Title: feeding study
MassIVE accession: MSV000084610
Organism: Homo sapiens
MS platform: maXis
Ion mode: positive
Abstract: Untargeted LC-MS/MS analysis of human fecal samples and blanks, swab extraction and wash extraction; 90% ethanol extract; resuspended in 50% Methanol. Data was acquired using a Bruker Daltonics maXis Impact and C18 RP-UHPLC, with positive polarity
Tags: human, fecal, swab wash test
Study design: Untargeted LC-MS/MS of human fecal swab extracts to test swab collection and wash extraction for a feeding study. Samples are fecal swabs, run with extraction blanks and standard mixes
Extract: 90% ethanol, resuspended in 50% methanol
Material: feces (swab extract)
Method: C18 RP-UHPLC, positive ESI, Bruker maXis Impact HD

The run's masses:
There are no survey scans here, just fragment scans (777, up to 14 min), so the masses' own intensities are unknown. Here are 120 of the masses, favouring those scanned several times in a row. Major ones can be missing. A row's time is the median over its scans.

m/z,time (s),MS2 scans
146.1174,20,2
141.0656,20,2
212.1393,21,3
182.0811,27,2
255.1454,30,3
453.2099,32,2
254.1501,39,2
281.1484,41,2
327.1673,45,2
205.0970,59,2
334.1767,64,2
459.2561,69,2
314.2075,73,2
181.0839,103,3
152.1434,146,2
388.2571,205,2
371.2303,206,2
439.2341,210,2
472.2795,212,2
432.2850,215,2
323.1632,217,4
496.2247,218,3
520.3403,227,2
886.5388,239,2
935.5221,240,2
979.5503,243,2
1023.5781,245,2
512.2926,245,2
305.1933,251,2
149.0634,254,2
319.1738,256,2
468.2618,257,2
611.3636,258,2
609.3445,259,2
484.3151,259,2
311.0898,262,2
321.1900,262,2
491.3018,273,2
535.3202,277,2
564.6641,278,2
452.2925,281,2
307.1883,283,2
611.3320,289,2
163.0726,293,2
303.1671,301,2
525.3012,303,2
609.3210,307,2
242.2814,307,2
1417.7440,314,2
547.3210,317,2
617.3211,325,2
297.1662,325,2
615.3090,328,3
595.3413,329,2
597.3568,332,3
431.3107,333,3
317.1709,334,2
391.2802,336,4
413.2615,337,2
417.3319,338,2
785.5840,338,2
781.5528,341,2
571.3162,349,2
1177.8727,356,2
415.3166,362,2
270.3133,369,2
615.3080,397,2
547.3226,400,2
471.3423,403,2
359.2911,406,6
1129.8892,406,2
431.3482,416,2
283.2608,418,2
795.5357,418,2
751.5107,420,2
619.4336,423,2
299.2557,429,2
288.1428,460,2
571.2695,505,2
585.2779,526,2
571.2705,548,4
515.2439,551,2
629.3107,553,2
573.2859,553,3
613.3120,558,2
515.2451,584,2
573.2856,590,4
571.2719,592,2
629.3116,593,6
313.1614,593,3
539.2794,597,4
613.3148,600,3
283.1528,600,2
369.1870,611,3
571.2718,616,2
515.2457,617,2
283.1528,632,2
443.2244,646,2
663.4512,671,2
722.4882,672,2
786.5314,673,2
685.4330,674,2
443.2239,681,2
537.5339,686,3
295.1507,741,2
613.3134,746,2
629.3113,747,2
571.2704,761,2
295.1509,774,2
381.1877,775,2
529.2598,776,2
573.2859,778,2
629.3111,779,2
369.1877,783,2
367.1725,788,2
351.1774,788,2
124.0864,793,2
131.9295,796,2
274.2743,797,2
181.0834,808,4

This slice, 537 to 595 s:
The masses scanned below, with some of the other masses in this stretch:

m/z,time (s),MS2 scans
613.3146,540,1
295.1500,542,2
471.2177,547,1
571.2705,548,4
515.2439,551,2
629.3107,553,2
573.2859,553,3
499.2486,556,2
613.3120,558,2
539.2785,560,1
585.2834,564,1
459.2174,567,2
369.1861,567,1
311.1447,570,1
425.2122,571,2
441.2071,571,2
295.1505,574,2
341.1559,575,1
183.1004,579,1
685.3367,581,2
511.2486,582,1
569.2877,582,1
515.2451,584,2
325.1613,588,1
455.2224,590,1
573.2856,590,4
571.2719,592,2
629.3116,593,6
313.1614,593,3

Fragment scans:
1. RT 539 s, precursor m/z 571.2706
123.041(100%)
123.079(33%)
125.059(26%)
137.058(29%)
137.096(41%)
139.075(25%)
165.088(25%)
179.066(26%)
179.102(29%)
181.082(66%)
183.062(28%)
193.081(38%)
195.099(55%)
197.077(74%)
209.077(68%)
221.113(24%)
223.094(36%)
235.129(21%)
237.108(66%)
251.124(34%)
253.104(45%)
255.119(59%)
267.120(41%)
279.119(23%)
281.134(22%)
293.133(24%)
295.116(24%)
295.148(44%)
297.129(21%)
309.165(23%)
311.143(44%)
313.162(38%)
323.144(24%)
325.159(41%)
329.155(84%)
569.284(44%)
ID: Candidate ion formulas, none certain: C26H44NaO12+ 0.09.

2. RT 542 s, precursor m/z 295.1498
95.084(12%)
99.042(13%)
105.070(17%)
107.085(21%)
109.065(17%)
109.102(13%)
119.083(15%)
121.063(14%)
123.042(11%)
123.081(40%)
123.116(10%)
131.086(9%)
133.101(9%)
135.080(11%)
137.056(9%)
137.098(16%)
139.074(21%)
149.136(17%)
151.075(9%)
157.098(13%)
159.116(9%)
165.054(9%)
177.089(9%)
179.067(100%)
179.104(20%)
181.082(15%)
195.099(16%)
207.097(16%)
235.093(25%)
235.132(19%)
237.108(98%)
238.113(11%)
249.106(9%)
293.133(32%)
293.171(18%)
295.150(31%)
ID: Ion formula probably C12H19N6O3+. The call may need more than this one scan.
Peaks:
95.084: C7H11+
105.070: C8H9+
107.085: C8H11+
109.065: C7H9O+
109.102: C8H13+
121.063: C8H9O+
157.098: C7H13N2O2+
179.067: C6H7N6O+
179.104: C7H11N6+
181.082: C6H9N6O+
195.099: C7H11N6O+
207.097: C8H11N6O+ (loss of C4H8O2)
235.093: C9H11N6O2+ (loss of C3H8O)
237.108: C9H13N6O2+ (loss of C3H6O)
249.106: C10H13N6O2+ (loss of C2H6O)
295.150: C12H19N6O3+ precursor
Possible structures for C12H18N6O3 [M+H]+ (probability):
Puromycin aminonucleoside, CN(C)c1ncnc2c1ncn2C1OC(CO)C(N)C1O (0.44)
CN(C)c1ncnc2c1ncn2C1OC(CO)C(O)C1N (0.03)
other (0.53)

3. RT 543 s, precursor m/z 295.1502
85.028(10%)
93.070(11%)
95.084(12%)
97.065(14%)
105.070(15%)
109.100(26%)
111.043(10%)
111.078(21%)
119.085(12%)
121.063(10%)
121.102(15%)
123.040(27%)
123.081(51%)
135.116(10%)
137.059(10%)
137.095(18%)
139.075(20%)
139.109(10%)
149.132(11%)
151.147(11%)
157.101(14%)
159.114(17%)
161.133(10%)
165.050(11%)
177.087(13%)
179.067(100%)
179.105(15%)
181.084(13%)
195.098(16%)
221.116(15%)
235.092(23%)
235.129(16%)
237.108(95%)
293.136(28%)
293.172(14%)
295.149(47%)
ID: Mass differences fit C2H4O2 to 235.129. Low-mass fragments fit 121.102 C9H13+, 93.070 C7H9+.

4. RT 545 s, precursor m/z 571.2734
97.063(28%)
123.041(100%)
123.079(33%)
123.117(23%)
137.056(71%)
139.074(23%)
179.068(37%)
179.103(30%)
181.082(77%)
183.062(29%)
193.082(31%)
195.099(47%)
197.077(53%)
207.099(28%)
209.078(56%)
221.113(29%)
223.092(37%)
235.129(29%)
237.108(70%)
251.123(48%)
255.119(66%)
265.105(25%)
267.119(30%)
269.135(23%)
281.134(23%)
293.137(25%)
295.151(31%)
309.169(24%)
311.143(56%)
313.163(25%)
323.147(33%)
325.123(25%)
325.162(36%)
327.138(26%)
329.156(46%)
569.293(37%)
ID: Low-mass fragments fit 123.117 C9H15+. Candidate ion formulas, none certain: C26H44NaO12+ 0.12.

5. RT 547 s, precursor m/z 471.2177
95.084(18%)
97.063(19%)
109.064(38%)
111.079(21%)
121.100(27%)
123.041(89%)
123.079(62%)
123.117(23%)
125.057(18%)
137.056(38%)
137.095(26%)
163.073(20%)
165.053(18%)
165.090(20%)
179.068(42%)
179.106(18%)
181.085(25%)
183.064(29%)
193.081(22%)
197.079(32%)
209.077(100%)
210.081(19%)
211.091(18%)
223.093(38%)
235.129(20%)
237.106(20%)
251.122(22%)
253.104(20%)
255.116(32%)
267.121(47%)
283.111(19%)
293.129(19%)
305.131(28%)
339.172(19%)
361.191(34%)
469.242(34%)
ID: Mass differences fit C5H8O4 to 339.172. Low-mass fragments fit 123.117 C9H15+.

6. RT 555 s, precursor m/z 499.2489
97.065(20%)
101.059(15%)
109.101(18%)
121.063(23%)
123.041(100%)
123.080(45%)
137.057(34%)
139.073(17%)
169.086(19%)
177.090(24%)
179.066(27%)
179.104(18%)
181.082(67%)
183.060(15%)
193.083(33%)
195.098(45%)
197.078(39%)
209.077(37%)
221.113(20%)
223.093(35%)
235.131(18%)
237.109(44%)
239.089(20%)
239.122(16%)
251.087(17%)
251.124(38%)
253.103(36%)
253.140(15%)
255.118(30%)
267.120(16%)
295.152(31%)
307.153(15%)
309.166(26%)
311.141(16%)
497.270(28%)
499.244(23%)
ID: Low-mass fragments fit 109.101 C8H13+.

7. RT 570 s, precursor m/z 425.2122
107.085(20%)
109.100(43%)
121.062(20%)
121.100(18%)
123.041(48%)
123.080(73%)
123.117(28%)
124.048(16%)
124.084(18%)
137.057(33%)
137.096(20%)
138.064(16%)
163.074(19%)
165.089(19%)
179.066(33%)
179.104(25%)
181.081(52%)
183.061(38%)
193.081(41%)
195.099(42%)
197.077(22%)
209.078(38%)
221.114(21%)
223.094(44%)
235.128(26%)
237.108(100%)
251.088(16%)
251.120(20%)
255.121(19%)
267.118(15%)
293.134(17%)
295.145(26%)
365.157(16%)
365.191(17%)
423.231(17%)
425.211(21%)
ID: Ion C20H34NaO8+, likely [M+Na]+ of C20H34O8; structure open. This scan alone may not settle the call.
Peaks:
107.085: C8H11+
121.062: C6H10NaO+
121.100: C9H13+
123.041: C5H8NaO2+
123.117: C9H15+
137.096: C9H13O+
179.066: C8H12NaO3+
179.104: C9H16NaO2+
183.061: C7H12NaO4+
193.081: C9H14NaO3+
197.077: C8H14NaO4+
209.078: C9H14NaO4+
221.114: C11H18NaO3+
235.128: C12H20NaO3+
237.108: C11H18NaO4+
251.088: C11H16NaO5+
267.118: C12H20NaO5+
293.134: C14H22NaO5+
365.157: C17H26NaO7+ (loss of C3H8O)
365.191: C18H30NaO6+ (loss of C2H4O2)
425.211: C20H34NaO8+ precursor

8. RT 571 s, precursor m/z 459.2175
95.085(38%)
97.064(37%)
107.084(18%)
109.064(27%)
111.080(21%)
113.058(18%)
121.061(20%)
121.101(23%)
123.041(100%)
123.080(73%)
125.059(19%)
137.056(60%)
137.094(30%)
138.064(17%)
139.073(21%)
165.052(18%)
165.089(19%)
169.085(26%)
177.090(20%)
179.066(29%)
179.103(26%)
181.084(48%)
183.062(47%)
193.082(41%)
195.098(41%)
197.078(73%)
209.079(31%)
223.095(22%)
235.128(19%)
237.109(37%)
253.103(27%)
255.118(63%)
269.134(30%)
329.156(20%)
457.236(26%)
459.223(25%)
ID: Ion formula probably C20H36NaO10+. Another ion of the same compound would help confirm this.
Peaks:
95.085: C7H11+
97.064: C6H9O+
109.064: C7H9O+
111.080: C7H11O+
121.061: C6H10NaO+
121.101: C9H13+
123.041: C5H8NaO2+
125.059: C7H9O2+
139.073: C6H12NaO2+
165.052: C7H10NaO3+
169.085: C9H13O3+
179.066: C8H12NaO3+
179.103: C9H16NaO2+
183.062: C7H12NaO4+
193.082: C9H14NaO3+
195.098: C9H16NaO3+
197.078: C8H14NaO4+
235.128: C12H20NaO3+
253.103: C11H18NaO5+
255.118: C11H20NaO5+
269.134: C12H22NaO5+
459.223: C20H36NaO10+ precursor

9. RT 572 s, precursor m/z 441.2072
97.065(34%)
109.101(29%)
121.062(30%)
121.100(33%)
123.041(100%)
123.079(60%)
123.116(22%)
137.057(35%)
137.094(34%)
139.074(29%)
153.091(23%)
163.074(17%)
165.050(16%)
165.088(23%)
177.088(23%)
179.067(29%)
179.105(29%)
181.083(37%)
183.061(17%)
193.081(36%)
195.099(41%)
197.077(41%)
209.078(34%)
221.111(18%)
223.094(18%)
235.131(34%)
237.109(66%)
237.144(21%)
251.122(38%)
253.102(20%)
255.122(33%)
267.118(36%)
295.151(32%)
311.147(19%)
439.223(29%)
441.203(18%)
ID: Ion C20H34NaO9+, likely [M+Na]+ of C20H34O9; structure open. This scan alone may not settle the call.
Peaks:
97.065: C6H9O+
109.101: C8H13+
121.062: C6H10NaO+
123.041: C5H8NaO2+
123.116: C9H15+
153.091: C9H13O2+
165.050: C7H10NaO3+
165.088: C8H14NaO2+
177.088: C9H14NaO2+
179.067: C8H12NaO3+
181.083: C8H14NaO3+
183.061: C7H12NaO4+
193.081: C9H14NaO3+
197.077: C8H14NaO4+
209.078: C9H14NaO4+
237.109: C11H18NaO4+
237.144: C12H22NaO3+
251.122: C12H20NaO4+
253.102: C11H18NaO5+
267.118: C12H20NaO5+
295.151: C14H24NaO5+
441.203: C20H34NaO9+ precursor

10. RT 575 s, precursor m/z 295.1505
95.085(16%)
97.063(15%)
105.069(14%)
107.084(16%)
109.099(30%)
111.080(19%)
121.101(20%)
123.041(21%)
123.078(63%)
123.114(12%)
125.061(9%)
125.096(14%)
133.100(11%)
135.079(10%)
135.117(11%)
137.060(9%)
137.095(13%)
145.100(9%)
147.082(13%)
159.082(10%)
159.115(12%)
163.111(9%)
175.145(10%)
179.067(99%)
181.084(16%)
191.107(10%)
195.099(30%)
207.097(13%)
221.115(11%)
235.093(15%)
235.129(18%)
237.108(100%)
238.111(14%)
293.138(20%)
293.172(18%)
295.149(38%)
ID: Ion formula probably C16H23O5+. The call may need more than this one scan. Much of the strong signal is not assigned to this ion.

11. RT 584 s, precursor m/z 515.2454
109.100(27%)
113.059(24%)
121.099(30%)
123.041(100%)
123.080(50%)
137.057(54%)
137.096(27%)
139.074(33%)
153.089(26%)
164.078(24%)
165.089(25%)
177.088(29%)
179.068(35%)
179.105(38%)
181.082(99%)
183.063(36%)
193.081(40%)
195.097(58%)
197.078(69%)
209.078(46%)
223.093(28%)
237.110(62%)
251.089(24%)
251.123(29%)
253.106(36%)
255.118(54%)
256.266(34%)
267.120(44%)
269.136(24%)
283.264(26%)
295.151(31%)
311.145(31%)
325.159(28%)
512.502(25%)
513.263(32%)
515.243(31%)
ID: Ion formula probably C21H35N6O9+. The call may need more than this one scan.
Peaks:
109.100: C8H13+
113.059: C6H9O2+
121.099: C9H13+
137.096: C9H13O+
515.243: C21H35N6O9+ precursor

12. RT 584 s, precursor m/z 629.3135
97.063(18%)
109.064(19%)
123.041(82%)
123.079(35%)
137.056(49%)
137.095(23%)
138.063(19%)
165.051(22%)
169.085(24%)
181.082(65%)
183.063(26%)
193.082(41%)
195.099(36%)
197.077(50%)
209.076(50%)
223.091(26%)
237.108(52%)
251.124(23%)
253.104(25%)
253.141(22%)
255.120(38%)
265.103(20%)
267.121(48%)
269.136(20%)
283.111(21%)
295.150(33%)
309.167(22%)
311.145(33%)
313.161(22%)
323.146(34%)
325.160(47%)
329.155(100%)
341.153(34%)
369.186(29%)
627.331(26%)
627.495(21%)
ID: Candidate ion formulas, none certain: C29H50NaO13+ 0.12.

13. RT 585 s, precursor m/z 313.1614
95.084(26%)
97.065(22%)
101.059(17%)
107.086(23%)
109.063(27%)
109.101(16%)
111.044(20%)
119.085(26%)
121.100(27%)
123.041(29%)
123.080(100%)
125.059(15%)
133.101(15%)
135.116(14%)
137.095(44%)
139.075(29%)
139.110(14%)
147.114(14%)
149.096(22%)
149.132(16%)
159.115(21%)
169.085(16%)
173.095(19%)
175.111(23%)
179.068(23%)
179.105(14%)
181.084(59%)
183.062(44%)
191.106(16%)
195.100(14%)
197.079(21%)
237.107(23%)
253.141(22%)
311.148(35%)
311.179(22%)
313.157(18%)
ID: Ion formula probably C16H25O6+. The call may need more than this one scan.
Peaks:
95.084: C7H11+
97.065: C6H9O+
101.059: C5H9O2+
107.086: C8H11+
109.101: C8H13+
111.044: C6H7O2+
119.085: C9H11+
121.100: C9H13+
125.059: C7H9O2+
133.101: C10H13+
135.116: C10H15+
137.095: C9H13O+
139.075: C8H11O2+
139.110: C9H15O+
149.096: C10H13O+
149.132: C11H17+
169.085: C9H13O3+
175.111: C12H15O+
179.105: C11H15O2+
181.084: C10H13O3+
191.106: C12H15O2+
195.100: C11H15O3+
197.079: C10H13O4+
253.141: C14H21O4+ (loss of C2H4O2)

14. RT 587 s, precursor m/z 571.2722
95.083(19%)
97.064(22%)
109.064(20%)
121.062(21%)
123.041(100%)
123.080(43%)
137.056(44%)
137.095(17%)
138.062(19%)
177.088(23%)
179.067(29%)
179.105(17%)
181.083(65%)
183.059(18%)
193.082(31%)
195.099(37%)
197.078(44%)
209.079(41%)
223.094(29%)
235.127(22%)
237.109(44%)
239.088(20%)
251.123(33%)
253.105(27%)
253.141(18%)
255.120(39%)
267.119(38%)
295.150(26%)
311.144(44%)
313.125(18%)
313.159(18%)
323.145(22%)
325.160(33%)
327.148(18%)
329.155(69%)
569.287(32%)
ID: Candidate ion formulas, none certain: C26H44NaO12+ 0.10.

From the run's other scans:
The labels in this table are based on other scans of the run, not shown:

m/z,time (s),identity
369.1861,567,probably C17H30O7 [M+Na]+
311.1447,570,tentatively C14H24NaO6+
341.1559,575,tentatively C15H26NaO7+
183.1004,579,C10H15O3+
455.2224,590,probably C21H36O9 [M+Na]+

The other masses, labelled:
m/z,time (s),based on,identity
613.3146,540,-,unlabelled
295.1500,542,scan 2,tentatively C12H19N6O3+
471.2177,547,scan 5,unlabelled
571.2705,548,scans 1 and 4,unlabelled
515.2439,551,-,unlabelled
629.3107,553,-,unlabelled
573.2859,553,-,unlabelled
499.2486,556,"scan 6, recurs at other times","unlabelled (perhaps background, or a peak's tail)"
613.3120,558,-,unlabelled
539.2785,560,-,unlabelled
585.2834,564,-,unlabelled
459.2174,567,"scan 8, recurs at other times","tentatively C20H36NaO10+ (perhaps background, or a peak's tail)"
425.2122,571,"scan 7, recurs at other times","probably C20H34O8 [M+Na]+ (perhaps background, or a peak's tail)"
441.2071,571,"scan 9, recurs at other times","probably C20H34O9 [M+Na]+ (perhaps background, or a peak's tail)"
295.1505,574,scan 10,tentatively C16H23O5+ (the spectrum may be mixed)
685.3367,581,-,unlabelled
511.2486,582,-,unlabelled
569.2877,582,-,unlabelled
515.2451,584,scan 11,tentatively C21H35N6O9+
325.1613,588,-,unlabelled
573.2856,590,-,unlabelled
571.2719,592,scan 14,unlabelled
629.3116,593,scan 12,unlabelled
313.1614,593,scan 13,tentatively C16H25O6+